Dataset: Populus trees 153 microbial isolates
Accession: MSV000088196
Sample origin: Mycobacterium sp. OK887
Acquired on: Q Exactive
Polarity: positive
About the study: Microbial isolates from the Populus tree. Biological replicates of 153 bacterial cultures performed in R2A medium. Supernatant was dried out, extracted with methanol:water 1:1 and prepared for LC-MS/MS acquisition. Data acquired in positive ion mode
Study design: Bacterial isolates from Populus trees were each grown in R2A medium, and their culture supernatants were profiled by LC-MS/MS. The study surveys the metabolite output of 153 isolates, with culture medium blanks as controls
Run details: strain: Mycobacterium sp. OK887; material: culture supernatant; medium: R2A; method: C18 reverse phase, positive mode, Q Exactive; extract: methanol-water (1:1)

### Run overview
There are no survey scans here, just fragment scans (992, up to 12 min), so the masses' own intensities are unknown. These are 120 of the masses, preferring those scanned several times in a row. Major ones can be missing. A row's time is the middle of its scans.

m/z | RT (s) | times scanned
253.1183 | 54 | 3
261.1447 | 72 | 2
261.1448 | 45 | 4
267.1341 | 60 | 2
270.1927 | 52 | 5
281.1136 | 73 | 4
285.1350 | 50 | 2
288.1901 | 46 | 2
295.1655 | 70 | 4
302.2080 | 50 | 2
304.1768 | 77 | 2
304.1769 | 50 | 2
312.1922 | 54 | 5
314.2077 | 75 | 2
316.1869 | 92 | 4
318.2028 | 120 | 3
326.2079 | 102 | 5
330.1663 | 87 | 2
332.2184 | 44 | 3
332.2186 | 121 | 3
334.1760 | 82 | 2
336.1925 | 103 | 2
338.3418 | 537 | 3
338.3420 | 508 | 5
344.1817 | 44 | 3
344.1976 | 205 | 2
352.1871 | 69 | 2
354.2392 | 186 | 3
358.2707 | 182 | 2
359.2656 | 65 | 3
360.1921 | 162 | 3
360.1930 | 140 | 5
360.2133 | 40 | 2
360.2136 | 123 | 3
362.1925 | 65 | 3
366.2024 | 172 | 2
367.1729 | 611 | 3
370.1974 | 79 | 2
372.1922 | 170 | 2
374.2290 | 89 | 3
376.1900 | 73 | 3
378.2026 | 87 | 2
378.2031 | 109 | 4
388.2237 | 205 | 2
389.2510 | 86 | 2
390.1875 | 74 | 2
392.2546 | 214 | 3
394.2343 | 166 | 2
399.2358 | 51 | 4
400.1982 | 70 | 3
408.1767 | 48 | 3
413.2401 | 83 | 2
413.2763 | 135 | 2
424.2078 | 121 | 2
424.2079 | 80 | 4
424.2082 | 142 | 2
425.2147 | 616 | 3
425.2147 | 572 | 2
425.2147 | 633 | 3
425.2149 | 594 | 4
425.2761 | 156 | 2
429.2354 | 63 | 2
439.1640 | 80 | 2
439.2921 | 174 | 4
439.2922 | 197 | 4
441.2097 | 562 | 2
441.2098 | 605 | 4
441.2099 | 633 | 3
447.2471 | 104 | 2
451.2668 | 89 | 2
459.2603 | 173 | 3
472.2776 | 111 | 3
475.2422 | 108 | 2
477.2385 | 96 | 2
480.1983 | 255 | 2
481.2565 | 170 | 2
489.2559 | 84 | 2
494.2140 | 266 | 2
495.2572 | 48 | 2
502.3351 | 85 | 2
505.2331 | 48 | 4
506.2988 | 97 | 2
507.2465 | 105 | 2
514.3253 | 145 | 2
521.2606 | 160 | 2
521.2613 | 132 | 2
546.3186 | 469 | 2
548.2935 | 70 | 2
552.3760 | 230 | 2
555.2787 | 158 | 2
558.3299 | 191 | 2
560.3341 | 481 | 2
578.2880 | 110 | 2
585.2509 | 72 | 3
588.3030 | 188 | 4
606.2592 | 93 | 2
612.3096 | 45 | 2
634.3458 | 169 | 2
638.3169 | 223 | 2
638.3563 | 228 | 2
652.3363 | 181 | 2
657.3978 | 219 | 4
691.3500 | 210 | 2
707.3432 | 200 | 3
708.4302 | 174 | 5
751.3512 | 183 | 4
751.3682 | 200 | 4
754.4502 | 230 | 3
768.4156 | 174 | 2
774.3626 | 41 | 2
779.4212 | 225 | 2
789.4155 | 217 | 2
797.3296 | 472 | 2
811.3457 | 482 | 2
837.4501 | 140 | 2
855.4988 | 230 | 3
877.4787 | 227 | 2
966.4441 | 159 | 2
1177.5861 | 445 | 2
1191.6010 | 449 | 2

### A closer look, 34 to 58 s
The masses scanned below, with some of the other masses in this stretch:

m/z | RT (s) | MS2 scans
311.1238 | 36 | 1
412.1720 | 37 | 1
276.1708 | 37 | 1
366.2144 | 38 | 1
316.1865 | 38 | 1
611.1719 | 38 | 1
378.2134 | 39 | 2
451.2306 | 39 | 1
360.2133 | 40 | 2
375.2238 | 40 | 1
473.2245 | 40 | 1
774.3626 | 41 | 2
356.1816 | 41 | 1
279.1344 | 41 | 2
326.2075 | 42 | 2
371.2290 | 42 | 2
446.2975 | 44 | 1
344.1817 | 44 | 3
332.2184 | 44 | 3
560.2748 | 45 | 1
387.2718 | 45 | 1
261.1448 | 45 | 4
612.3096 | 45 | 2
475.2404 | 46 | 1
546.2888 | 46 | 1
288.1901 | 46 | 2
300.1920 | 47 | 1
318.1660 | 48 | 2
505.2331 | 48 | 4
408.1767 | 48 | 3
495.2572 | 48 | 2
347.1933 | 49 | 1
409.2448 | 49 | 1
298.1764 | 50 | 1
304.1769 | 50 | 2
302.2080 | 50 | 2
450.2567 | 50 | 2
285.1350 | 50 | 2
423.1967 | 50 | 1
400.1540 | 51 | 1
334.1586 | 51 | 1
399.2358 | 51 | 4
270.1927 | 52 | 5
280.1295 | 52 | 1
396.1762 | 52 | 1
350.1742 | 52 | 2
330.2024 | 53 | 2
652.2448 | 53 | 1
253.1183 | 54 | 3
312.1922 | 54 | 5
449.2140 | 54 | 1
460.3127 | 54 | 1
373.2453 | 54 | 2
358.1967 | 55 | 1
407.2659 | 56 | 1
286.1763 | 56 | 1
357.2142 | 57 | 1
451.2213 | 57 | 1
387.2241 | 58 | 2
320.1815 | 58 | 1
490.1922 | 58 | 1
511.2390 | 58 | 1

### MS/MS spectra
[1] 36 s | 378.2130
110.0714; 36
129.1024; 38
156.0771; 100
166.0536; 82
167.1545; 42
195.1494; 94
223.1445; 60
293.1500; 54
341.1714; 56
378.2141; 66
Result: Ion formula C18H28N5O4+; adduct and structure open. Confidence 0.91.
Peaks: 110.0714 C5H8N3+; 156.0771 C6H10N3O2+; 166.0536 C11H6N2+•; 167.1545 C10H19N2+; 195.1494 C11H19N2O+ (loss of C7H9N3O3); 223.1445 C12H19N2O2+ (loss of C6H9N3O2); 293.1500 C15H21N2O4+ (loss of C3H7N3); 378.2141 precursor

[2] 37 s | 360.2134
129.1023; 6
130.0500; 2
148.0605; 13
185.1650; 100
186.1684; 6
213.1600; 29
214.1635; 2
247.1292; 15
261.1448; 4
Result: C16H30N3O6+; most likely C16H29N3O6 as [M+H]+. No structure assigned. Confidence 1.00. Class: Polypeptides.
Peaks: 148.0605 C5H10NO4+; 185.1650 C10H21N2O+ (loss of C6H9NO5); 213.1600 C11H21N2O2+ (loss of C5H9NO4); 247.1292 C10H19N2O5+ (loss of C6H11NO); 261.1448 C11H21N2O5+ (loss of C5H9NO)
Chance of each structure for C16H29N3O6 [M+H]+: Leu-Val-Glu, CC(C)CC(N)C(=O)NC(C(=O)NC(CCC(=O)O)C(=O)O)C(C)C (7%); Ile-Val-Glu, CCC(C)C(N)C(=O)NC(C(=O)NC(CCC(=O)O)C(=O)O)C(C)C (5%); not listed (88%)

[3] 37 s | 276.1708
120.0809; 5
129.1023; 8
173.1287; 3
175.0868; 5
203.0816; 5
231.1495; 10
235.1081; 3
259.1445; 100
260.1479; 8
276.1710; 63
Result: C15H22N3O2+; most likely C15H21N3O2 as [M+H]+. No structure assigned. Confidence 0.72. Class: Carboxylic acids and derivatives.
Peaks: 175.0868 C10H11N2O+ (loss of C5H11NO); 203.0816 C11H11N2O2+ (loss of C4H11N); 231.1495 C14H19N2O+ (loss of CH3NO); 259.1445 C15H19N2O2+ (loss of NH3); 276.1710 precursor
Chance of each structure for C15H21N3O2 [M+H]+: 3-(4-aminobutyl)-6-benzylpiperazine-2,5-dione, NCCCCC1NC(=O)C(Cc2ccccc2)NC1=O (39%); not listed (61%)

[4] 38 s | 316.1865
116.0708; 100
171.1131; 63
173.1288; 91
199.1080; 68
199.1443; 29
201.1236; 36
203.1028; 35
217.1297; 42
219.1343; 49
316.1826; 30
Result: C14H26N3O5+; most likely C14H25N3O5 as [M+H]+. No structure assigned. Confidence 0.99.
Peaks: 116.0708 C5H10NO2+; 171.1131 C8H15N2O2+ (loss of C6H11NO3); 173.1288 C8H17N2O2+ (loss of C6H9NO3); 199.1080 C9H15N2O3+ (loss of C5H11NO2); 199.1443 C10H19N2O2+ (loss of C4H7NO3); 201.1236 C9H17N2O3+ (loss of C5H9NO2); 203.1028 C8H15N2O4+ (loss of C6H11NO); 219.1343 C9H19N2O4+ (loss of C5H7NO)

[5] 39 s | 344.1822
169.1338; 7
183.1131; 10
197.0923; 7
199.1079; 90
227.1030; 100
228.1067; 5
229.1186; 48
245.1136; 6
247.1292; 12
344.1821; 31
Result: [M+H]+ of C15H25N3O6; a weak lead is Pro-Glu-Val, CC(C)C(NC(=O)C(CCC(=O)O)NC(=O)C1CCCN1)C(=O)O or something close to it. Confidence 0.63. Class: Carboxylic acids and derivatives.
Peaks: 169.1338 C9H17N2O+ (loss of C6H9NO5); 183.1131 C9H15N2O2+ (loss of C6H11NO4); 197.0923 C9H13N2O3+ (loss of C6H13NO3); 199.1079 C9H15N2O3+ (loss of C6H11NO3); 227.1030 C10H15N2O4+ (loss of C5H11NO2); 229.1186 C10H17N2O4+ (loss of C5H9NO2); 245.1136 C10H17N2O5+ (loss of C5H9NO); 247.1292 C10H19N2O5+ (loss of C5H7NO); 344.1821 precursor

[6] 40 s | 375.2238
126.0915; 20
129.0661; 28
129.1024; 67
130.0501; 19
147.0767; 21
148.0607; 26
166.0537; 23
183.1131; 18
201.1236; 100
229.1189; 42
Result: C16H31N4O6+; most likely C16H30N4O6 as [M+H]+. No structure assigned. Confidence 0.71.
Peaks: 126.0915 C7H12NO+; 129.0661 C5H9N2O2+; 130.0501 C5H8NO3+; 147.0767 C5H11N2O3+; 148.0607 C5H10NO4+; 166.0537 C11H6N2+•; 183.1131 C9H15N2O2+ (loss of C7H16N2O4); 201.1236 C9H17N2O3+ (loss of C7H14N2O3); 229.1189 C10H17N2O4+ (loss of C6H14N2O2)
Chance of each structure for C16H30N4O6 [M+H]+: glutamylvalyllysine, CC(C)C(NC(=O)C(N)CCC(=O)O)C(=O)NC(CCCCN)C(=O)O (4%); CCCNC(=O)CN(CCN(CC(=O)O)CC(=O)NCCC)CC(=O)O (4%); valylglutamyllysine, CC(C)C(N)C(=O)NC(CCC(=O)O)C(=O)NC(CCCCN)C(=O)O (4%); Lys-Glu-Val, CC(C)C(NC(=O)C(CCC(=O)O)NC(=O)C(N)CCCCN)C(=O)O (3%); not listed (85%)

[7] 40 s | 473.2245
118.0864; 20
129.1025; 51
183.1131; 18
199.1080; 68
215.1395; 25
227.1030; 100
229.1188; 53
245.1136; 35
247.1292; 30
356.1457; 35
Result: C20H33N4O9+; most likely C20H32N4O9 as [M+H]+. No structure assigned. Confidence 0.95.
Peaks: 118.0864 C5H12NO2+; 183.1131 C9H15N2O2+; 199.1080 C9H15N2O3+; 215.1395 C10H19N2O3+; 227.1030 C10H15N2O4+; 229.1188 C10H17N2O4+; 245.1136 C10H17N2O5+; 247.1292 C10H19N2O5+; 356.1457 C15H22N3O7+ (loss of C5H11NO2)

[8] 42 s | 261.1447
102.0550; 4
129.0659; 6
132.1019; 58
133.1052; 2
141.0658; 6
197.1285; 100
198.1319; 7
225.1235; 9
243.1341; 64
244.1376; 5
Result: Ion formula C11H21N2O5+; adduct and structure open. Confidence 1.00. Class: Carboxylic acids and derivatives.
Peaks: 102.0550 C4H8NO2+ (loss of C7H13NO3); 129.0659 C5H9N2O2+ (loss of C6H12O3); 132.1019 C6H14NO2+ (loss of C5H7NO3); 141.0658 C6H9N2O2+ (loss of C5H12O3); 197.1285 C10H17N2O2+ (loss of CH2O2 + H2O); 225.1235 C11H17N2O3+ (loss of 2 H2O); 243.1341 C11H19N2O4+ (loss of H2O)

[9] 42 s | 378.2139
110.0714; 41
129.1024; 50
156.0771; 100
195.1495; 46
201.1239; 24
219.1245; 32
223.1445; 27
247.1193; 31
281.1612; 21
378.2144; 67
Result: Ion formula probably C18H28N5O4+. Confidence 0.72.
Peaks: 110.0714 C5H8N3+; 156.0771 C6H10N3O2+; 195.1495 C11H19N2O+ (loss of C7H9N3O3); 201.1239 C9H17N2O3+ (loss of C9H11N3O); 219.1245 C11H15N4O+ (loss of C7H13NO3); 223.1445 C12H19N2O2+ (loss of C6H9N3O2); 247.1193 C12H15N4O2+ (loss of C6H13NO2); 281.1612 C13H21N4O3+ (loss of C5H7NO); 378.2144 precursor

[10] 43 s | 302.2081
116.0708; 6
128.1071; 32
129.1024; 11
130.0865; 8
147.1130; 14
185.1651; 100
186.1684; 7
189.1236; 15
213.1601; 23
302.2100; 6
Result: C14H28N3O4+; most likely C14H27N3O4 as [M+H]+. No structure assigned. This scan alone may not settle the call. Confidence 0.89.
Peaks: 116.0708 C5H10NO2+ (loss of C9H18N2O2); 128.1071 C7H14NO+ (loss of C7H14N2O3); 130.0865 C6H12NO2+ (loss of C8H16N2O2); 147.1130 C6H15N2O2+ (loss of C8H13NO2); 185.1651 C10H21N2O+ (loss of C4H7NO3); 189.1236 C8H17N2O3+ (loss of C6H11NO); 213.1601 C11H21N2O2+ (loss of C3H7NO2); 302.2100 precursor

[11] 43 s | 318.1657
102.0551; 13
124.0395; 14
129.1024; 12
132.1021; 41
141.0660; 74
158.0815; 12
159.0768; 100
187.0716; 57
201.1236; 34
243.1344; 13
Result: C13H24N3O6+; most likely C13H23N3O6 as [M+H]+. No structure assigned. Confidence 0.99.
Peaks: 102.0551 C4H8NO2+; 124.0395 C6H6NO2+ (loss of C7H18N2O4); 132.1021 C6H14NO2+ (loss of C7H10N2O4); 141.0660 C6H9N2O2+ (loss of C7H15NO4); 158.0815 C7H12NO3+ (loss of C6H12N2O3); 159.0768 C6H11N2O3+ (loss of C7H13NO3); 187.0716 C7H11N2O4+ (loss of C6H13NO2); 201.1236 C9H17N2O3+ (loss of C4H7NO3); 243.1344 C11H19N2O4+ (loss of C2H5NO2)

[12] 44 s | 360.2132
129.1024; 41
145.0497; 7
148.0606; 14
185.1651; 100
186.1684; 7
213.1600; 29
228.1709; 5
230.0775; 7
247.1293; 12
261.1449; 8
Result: C16H30N3O6+; most likely C16H29N3O6 as [M+H]+. No structure assigned. Confidence 0.96. Class: Polypeptides.
Peaks: 145.0497 C6H9O4+; 148.0606 C5H10NO4+; 185.1651 C10H21N2O+ (loss of C6H9NO5); 213.1600 C11H21N2O2+ (loss of C5H9NO4); 228.1709 C11H22N3O2+ (loss of C5H8O4); 230.0775 C8H12N3O5+ (loss of C8H18O); 247.1293 C10H19N2O5+ (loss of C6H11NO); 261.1449 C11H21N2O5+ (loss of C5H9NO)
Chance of each structure for C16H29N3O6 [M+H]+: Leu-Val-Glu, CC(C)CC(N)C(=O)NC(C(=O)NC(CCC(=O)O)C(=O)O)C(C)C (7%); Ile-Val-Glu, CCC(C)C(N)C(=O)NC(C(=O)NC(CCC(=O)O)C(=O)O)C(C)C (5%); not listed (88%)

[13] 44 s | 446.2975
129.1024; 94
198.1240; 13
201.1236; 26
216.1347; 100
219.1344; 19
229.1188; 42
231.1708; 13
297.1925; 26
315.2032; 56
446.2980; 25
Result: C20H40N5O6+; most likely C20H39N5O6 as [M+H]+. No structure assigned. Confidence 0.98.
Peaks: 198.1240 C9H16N3O2+; 201.1236 C9H17N2O3+; 216.1347 C9H18N3O3+; 219.1344 C9H19N2O4+; 229.1188 C10H17N2O4+; 231.1708 C11H23N2O3+; 297.1925 C14H25N4O3+ (loss of C6H15NO3); 315.2032 C14H27N4O4+ (loss of C6H13NO2); 446.2980 precursor

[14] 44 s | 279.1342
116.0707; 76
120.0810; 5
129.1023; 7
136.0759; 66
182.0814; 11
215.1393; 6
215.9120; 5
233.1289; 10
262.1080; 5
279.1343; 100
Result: Formula C14H18N2O4, ion [M+H]+. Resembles tyrosyl-proline (NC(Cc1ccc(O)cc1)C(=O)N1CCCC1C(=O)O) but not peak for peak; possibly an isomer.
Peaks: 116.0707 C5H10NO2+ (loss of C9H9NO2); 136.0759 C8H10NO+ (loss of C6H9NO3); 262.1080 C14H16NO4+ (loss of NH3); 279.1343 precursor

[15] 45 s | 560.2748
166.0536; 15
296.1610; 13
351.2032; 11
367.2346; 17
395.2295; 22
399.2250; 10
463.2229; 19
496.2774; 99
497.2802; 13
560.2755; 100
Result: C24H42N5O8S+; most likely C24H41N5O8S as [M+H]+. No structure assigned. Confidence 0.99.
Peaks: 166.0536 C5H12NO3S+; 296.1610 C14H22N3O4+; 351.2032 C17H27N4O4+; 367.2346 C18H31N4O4+ (loss of C6H11NO4S); 395.2295 C19H31N4O5+ (loss of C5H11NO3S); 399.2250 C18H31N4O6+ (loss of C6H11NO2S); 463.2229 C19H35N4O7S+ (loss of C5H7NO); 496.2774 C23H38N5O7+ (loss of CH4OS); 560.2755 precursor
Chance of each structure for C24H41N5O8S [M+H]+: CC(C)C(NC(=O)C(NC(=O)C1CCCN1C(=O)C1CCCN1)C(C)O)C(=O)NC(CCS(C)=O)C(=O)O (in silico) (15%); not listed (85%)

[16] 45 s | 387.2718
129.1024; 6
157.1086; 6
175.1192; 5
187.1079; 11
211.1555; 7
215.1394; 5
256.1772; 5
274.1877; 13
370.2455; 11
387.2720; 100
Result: C17H35N6O4+; most likely C17H34N6O4 as [M+H]+. No structure assigned. Confidence 0.98.
Peaks: 157.1086 C6H13N4O+; 175.1192 C6H15N4O2+; 187.1079 C8H15N2O3+; 211.1555 C10H19N4O+ (loss of C7H16N2O3); 215.1394 C10H19N2O3+ (loss of C7H16N4O); 256.1772 C11H22N5O2+ (loss of C6H13NO2); 274.1877 C11H24N5O3+ (loss of C6H11NO); 370.2455 C17H32N5O4+ (loss of NH3); 387.2720 precursor

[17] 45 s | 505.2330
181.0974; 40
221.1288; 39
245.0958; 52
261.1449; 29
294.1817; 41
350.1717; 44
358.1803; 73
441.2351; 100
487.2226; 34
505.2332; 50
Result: C21H37N4O8S+; most likely C21H36N4O8S as [M+H]+. No structure assigned. Confidence 0.97. Class: Polypeptides.
Peaks: 181.0974 C9H13N2O2+; 221.1288 C12H17N2O2+; 261.1449 C11H21N2O5+; 294.1817 C15H24N3O3+; 350.1717 C17H24N3O5+; 358.1803 C16H28N3O4S+ (loss of C5H9NO4); 441.2351 C20H33N4O7+ (loss of CH4OS); 487.2226 C21H35N4O7S+ (loss of H2O); 505.2332 precursor

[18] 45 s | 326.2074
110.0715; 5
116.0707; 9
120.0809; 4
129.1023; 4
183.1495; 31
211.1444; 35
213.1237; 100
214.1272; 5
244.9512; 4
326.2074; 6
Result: Ion formula C16H28N3O4+; adduct and structure open. Confidence 1.00. Class: Polypeptides. Possibly formed in the source.
Peaks: 110.0715 C5H8N3+; 116.0707 C5H10NO2+; 183.1495 C10H19N2O+ (loss of C6H9NO3); 211.1444 C11H19N2O2+ (loss of C5H9NO2); 213.1237 C10H17N2O3+ (loss of C6H11NO); 326.2074 precursor

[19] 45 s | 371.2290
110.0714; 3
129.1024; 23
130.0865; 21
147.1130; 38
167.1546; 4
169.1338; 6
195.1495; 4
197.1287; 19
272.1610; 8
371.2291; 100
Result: C17H31N4O5+; most likely C17H30N4O5 as [M+H]+. No structure assigned. Confidence 0.94.
Peaks: 110.0714 C5H8N3+; 130.0865 C6H12NO2+; 147.1130 C6H15N2O2+; 167.1546 C10H19N2+; 169.1338 C9H17N2O+; 195.1495 C11H19N2O+ (loss of C6H12N2O4); 197.1287 C10H17N2O2+ (loss of C7H14N2O3); 272.1610 C12H22N3O4+ (loss of C5H9NO); 371.2291 precursor
Chance of each structure for C17H30N4O5 [M+H]+: Pyroglutamylisoleucyllysine, CCC(C)C(NC(=O)C1CCC(=O)N1)C(=O)NC(CCCCN)C(=O)O (24%); PyroGlu-Leu-Lys, CC(C)CC(NC(=O)C1CCC(=O)N1)C(=O)NC(CCCCN)C(=O)O (18%); not listed (58%)

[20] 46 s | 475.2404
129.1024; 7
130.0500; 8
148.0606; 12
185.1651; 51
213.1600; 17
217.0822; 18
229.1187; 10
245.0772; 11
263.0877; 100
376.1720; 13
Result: C20H35N4O9+; most likely C20H34N4O9 as [M+H]+. No structure assigned. Confidence 1.00. Class: Polypeptides.
Peaks: 130.0500 C5H8NO3+; 148.0606 C5H10NO4+; 185.1651 C10H21N2O+; 213.1600 C11H21N2O2+; 217.0822 C8H13N2O5+; 229.1187 C10H17N2O4+; 245.0772 C9H13N2O6+; 263.0877 C9H15N2O7+; 376.1720 C15H26N3O8+ (loss of C5H9NO)

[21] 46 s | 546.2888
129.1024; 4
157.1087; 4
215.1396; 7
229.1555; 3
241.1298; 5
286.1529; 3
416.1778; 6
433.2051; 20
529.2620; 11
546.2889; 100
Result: C22H40N7O9+; most likely C22H39N7O9 as [M+H]+. No structure assigned. Confidence 0.96. Class: Polypeptides.
Peaks: 157.1087 C6H13N4O+; 215.1396 C10H19N2O3+; 229.1555 C11H21N2O3+; 241.1298 C10H17N4O3+; 416.1778 C16H26N5O8+ (loss of C6H14N2O); 433.2051 C16H29N6O8+ (loss of C6H11NO); 529.2620 C22H37N6O9+ (loss of NH3); 546.2889 precursor

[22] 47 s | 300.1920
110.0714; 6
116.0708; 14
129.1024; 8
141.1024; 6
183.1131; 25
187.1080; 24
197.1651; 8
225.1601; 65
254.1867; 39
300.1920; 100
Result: C14H26N3O4+; most likely C14H25N3O4 as [M+H]+. No structure assigned. Confidence 0.92.
Peaks: 110.0714 C5H8N3+ (loss of C9H18O4); 116.0708 C5H10NO2+ (loss of C9H16N2O2); 141.1024 C7H13N2O+ (loss of C7H13NO3); 183.1131 C9H15N2O2+ (loss of C5H11NO2); 187.1080 C8H15N2O3+ (loss of C6H11NO); 197.1651 C11H21N2O+ (loss of C3H5NO3); 225.1601 C12H21N2O2+ (loss of C2H5NO2); 254.1867 C13H24N3O2+ (loss of CH2O2); 300.1920 precursor

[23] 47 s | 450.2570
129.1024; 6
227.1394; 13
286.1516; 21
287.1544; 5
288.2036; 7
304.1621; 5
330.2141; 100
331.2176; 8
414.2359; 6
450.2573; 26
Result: Unassigned.

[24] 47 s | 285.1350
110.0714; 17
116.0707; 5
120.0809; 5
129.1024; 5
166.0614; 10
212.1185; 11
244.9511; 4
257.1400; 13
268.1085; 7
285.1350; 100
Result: [M+H]+ of C15H16N4O2; a weak lead is CYCLO(-HIS-PHE), O=C1NC(Cc2cnc[nH]2)C(=O)NC1Cc1ccccc1 or something close to it. Confidence 0.62. Class: Carboxylic acids and derivatives.
Peaks: 110.0714 C5H8N3+ (loss of C10H9NO2); 116.0707 C5H10NO2+ (loss of C10H7N3); 166.0614 C7H8N3O2+ (loss of C8H9N); 212.1185 C13H14N3+ (loss of C2H3NO2); 257.1400 C14H17N4O+ (loss of CO); 268.1085 C15H14N3O2+ (loss of NH3); 285.1350 precursor

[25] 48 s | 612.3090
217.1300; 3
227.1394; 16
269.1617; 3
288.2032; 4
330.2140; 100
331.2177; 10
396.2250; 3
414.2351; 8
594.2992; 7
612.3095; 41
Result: Level 4: C31H39F2N7O4 | [M+H]+.
Peaks: 227.1394 C11H19N2O3+; 288.2032 C12H26N5O3+; 330.2140 C14H28N5O4+; 594.2992 C31H38F2N7O3+ (loss of H2O); 612.3095 precursor

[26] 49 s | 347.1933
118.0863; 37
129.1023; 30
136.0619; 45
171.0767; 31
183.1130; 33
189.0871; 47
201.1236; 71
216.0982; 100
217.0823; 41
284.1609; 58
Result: C14H27N4O6+; most likely C14H26N4O6 as [M+H]+. No structure assigned. Confidence 0.84.
Peaks: 118.0863 C5H12NO2+; 171.0767 C7H11N2O3+ (loss of C7H16N2O3); 183.1130 C9H15N2O2+ (loss of C5H12N2O4); 189.0871 C7H13N2O4+ (loss of C7H14N2O2); 201.1236 C9H17N2O3+ (loss of C5H10N2O3); 216.0982 C8H14N3O4+ (loss of C6H13NO2); 217.0823 C8H13N2O5+ (loss of C6H14N2O); 284.1609 C13H22N3O4+ (loss of CH5NO2)

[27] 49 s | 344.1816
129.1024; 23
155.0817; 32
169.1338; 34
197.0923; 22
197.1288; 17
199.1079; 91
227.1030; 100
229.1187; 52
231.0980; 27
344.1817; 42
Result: C15H26N3O6+; most likely C15H25N3O6 as [M+H]+. No structure assigned. Confidence 0.98. Class: Carboxylic acids and derivatives.
Peaks: 155.0817 C7H11N2O2+ (loss of C8H15NO4); 169.1338 C9H17N2O+ (loss of C6H9NO5); 197.0923 C9H13N2O3+ (loss of C6H13NO3); 197.1288 C10H17N2O2+ (loss of C5H9NO4); 199.1079 C9H15N2O3+ (loss of C6H11NO3); 227.1030 C10H15N2O4+ (loss of C5H11NO2); 229.1187 C10H17N2O4+ (loss of C5H9NO2); 231.0980 C9H15N2O5+ (loss of C6H11NO); 344.1817 precursor
Chance of each structure for C15H25N3O6 [M+H]+: Pro-Glu-Val, CC(C)C(NC(=O)C(CCC(=O)O)NC(=O)C1CCCN1)C(=O)O (43%); not listed (57%)

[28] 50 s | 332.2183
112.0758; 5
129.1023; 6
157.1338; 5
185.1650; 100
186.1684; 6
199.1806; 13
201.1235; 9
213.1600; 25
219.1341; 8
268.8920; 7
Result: C15H30N3O5+; most likely C15H29N3O5 as [M+H]+. No structure assigned. Confidence 0.97.
Peaks: 112.0758 C6H10NO+; 157.1338 C8H17N2O+ (loss of C7H13NO4); 185.1650 C10H21N2O+ (loss of C5H9NO4); 199.1806 C11H23N2O+ (loss of C4H7NO4); 201.1235 C9H17N2O3+ (loss of C6H13NO2); 213.1600 C11H21N2O2+ (loss of C4H9NO3); 219.1341 C9H19N2O4+ (loss of C6H11NO)

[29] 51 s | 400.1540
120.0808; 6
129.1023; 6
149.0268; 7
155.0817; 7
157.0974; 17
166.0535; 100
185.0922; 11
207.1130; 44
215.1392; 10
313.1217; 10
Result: C17H26N3O6S+; most likely C17H25N3O6S as [M+H]+. No structure assigned. Confidence 0.97.
Peaks: 149.0268 C5H9O3S+; 155.0817 C7H11N2O2+; 157.0974 C7H13N2O2+; 166.0535 C5H12NO3S+; 185.0922 C8H13N2O3+; 207.1130 C11H15N2O2+ (loss of C6H11NO4S); 215.1392 C10H19N2O3+ (loss of C7H7NO3S); 313.1217 C14H21N2O4S+ (loss of C3H5NO2)
Chance of each structure for C17H25N3O6S [M+H]+: CS(=O)CCC(NC(=O)C(Cc1ccccc1)NC(=O)C(N)CO)C(=O)O (in silico) (16%); not listed (84%)

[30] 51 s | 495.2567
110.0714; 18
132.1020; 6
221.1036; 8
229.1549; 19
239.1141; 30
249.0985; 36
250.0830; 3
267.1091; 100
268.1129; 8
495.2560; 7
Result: Ion formula C22H35N6O7+; adduct and structure open. Confidence 1.00. Class: Polypeptides.
Peaks: 110.0714 C5H8N3+; 132.1020 C6H14NO2+; 221.1036 C10H13N4O2+; 229.1549 C11H21N2O3+; 239.1141 C10H15N4O3+; 249.0985 C11H13N4O3+; 267.1091 C11H15N4O4+; 495.2560 precursor

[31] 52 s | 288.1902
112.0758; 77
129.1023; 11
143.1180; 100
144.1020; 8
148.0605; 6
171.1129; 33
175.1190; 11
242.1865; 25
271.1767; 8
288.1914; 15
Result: C13H26N3O4+; most likely C13H25N3O4 as [M+H]+. No structure assigned. Confidence 0.73.
Peaks: 112.0758 C6H10NO+ (loss of C7H16N2O3); 143.1180 C7H15N2O+ (loss of C6H11NO3); 144.1020 C7H14NO2+ (loss of C6H12N2O2); 148.0605 C5H10NO4+ (loss of C8H16N2); 171.1129 C8H15N2O2+ (loss of C5H11NO2); 242.1865 C12H24N3O2+ (loss of CH2O2); 288.1914 precursor

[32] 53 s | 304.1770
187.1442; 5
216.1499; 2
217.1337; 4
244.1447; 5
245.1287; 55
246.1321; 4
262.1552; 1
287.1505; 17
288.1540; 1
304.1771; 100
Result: [M+H]+ of C15H21N5O2; a weak lead is N=C(N)NCCCC1NC(=O)C(Cc2ccccc2)NC1=O or something close to it. Confidence 0.65. Class: Carboxylic acids and derivatives.
Peaks: 187.1442 C9H19N2O2+ (loss of C6H3N3); 217.1337 C13H17N2O+ (loss of C2H5N3O); 244.1447 C14H18N3O+ (loss of CH4N2O); 245.1287 C14H17N2O2+ (loss of CH5N3); 287.1505 C15H19N4O2+ (loss of NH3); 304.1771 precursor

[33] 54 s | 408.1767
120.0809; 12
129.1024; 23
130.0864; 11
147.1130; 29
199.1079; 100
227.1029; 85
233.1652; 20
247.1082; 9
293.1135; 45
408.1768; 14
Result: [M+H]+ of C19H25N3O7; a weak lead is Pro-Glu-Tyr, O=C(O)CCC(NC(=O)C1CCCN1)C(=O)NC(Cc1ccc(O)cc1)C(=O)O or something close to it. Confidence 0.52.
Peaks: 130.0864 C6H12NO2+; 147.1130 C6H15N2O2+; 199.1079 C9H15N2O3+; 227.1029 C10H15N2O4+ (loss of C9H11NO3); 233.1652 C14H21N2O+ (loss of C5H5NO6); 247.1082 C13H15N2O3+ (loss of C6H11NO4); 293.1135 C14H17N2O5+ (loss of C5H9NO2); 408.1768 precursor
Chance of each structure for C19H25N3O7 [M+H]+: Pro-Glu-Tyr, O=C(O)CCC(NC(=O)C1CCCN1)C(=O)NC(Cc1ccc(O)cc1)C(=O)O (27%); not listed (73%)

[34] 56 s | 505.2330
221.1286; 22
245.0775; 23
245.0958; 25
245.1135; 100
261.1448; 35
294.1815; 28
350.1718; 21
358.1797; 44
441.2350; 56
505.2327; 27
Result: C21H37N4O8S+; most likely C21H36N4O8S as [M+H]+. No structure assigned. This scan alone may not settle the call. Confidence 0.88.
Peaks: 221.1286 C12H17N2O2+; 245.0775 C9H13N2O6+; 245.1135 C10H17N2O5+; 261.1448 C11H21N2O5+; 294.1815 C15H24N3O3+; 350.1718 C17H24N3O5+; 358.1797 C16H28N3O4S+ (loss of C5H9NO4); 441.2350 C20H33N4O7+ (loss of CH4OS); 505.2327 precursor

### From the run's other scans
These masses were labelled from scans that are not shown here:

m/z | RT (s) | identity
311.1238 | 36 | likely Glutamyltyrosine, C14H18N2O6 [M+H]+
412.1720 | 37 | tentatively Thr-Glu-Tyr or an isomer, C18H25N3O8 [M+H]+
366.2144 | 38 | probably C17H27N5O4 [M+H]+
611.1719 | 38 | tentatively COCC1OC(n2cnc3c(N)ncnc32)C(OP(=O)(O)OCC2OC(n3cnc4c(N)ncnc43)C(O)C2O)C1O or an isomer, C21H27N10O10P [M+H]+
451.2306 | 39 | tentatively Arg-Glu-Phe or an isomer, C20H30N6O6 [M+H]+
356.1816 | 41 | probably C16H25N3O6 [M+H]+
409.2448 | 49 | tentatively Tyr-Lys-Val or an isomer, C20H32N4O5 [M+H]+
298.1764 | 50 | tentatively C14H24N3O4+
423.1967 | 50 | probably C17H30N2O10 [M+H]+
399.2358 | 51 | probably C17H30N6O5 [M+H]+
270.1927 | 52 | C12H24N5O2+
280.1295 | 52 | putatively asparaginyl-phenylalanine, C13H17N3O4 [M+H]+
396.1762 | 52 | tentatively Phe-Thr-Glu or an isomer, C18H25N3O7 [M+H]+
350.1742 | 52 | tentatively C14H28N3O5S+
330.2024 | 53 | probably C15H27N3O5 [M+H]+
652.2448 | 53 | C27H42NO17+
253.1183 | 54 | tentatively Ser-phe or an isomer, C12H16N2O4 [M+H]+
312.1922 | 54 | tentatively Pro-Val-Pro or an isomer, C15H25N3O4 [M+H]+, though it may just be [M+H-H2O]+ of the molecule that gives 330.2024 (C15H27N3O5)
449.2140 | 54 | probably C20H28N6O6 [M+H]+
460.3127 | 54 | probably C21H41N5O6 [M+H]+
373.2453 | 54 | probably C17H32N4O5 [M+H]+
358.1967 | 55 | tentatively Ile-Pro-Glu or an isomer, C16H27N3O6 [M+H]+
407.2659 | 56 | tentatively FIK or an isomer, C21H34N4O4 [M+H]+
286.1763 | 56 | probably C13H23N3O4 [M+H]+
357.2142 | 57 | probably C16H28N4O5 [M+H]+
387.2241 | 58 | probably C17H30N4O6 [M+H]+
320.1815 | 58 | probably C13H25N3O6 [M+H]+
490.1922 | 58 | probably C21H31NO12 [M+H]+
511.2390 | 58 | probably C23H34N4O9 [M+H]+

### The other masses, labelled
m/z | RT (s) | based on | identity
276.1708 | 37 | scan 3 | probably C15H21N3O2 [M+H]+
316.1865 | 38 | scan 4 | probably C14H25N3O5 [M+H]+
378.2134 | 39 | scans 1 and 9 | C18H28N5O4+
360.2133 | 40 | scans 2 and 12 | probably C16H29N3O6 [M+H]+
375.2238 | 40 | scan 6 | probably C16H30N4O6 [M+H]+
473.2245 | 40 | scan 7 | probably C20H32N4O9 [M+H]+
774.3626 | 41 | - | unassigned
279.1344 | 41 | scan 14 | tentatively tyrosyl-proline or an isomer, C14H18N2O4 [M+H]+
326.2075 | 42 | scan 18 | C16H28N3O4+
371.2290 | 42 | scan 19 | probably C17H30N4O5 [M+H]+
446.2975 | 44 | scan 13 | probably C20H39N5O6 [M+H]+
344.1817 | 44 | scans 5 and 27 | tentatively Pro-Glu-Val or an isomer, C15H25N3O6 [M+H]+
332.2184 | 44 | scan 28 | probably C15H29N3O5 [M+H]+
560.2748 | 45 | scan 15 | probably C24H41N5O8S [M+H]+
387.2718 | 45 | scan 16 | probably C17H34N6O4 [M+H]+
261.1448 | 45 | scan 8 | C11H21N2O5+
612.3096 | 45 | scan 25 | probably C31H39F2N7O4 [M+H]+
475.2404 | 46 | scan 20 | probably C20H34N4O9 [M+H]+
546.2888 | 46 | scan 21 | probably C22H39N7O9 [M+H]+
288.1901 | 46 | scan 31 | probably C13H25N3O4 [M+H]+
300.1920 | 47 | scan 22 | probably C14H25N3O4 [M+H]+
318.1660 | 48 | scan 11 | probably C13H23N3O6 [M+H]+
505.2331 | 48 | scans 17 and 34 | probably C21H36N4O8S [M+H]+
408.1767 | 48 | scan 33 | tentatively Pro-Glu-Tyr or an isomer, C19H25N3O7 [M+H]+
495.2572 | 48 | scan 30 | C22H35N6O7+
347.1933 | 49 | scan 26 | probably C14H26N4O6 [M+H]+
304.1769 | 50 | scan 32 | tentatively N=C(N)NCCCC1NC(=O)C(Cc2ccccc2)NC1=O or an isomer, C15H21N5O2 [M+H]+
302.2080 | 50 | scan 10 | probably C14H27N3O4 [M+H]+
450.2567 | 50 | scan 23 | unassigned
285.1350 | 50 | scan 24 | tentatively CYCLO(-HIS-PHE) or an isomer, C15H16N4O2 [M+H]+
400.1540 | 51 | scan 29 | probably C17H25N3O6S [M+H]+
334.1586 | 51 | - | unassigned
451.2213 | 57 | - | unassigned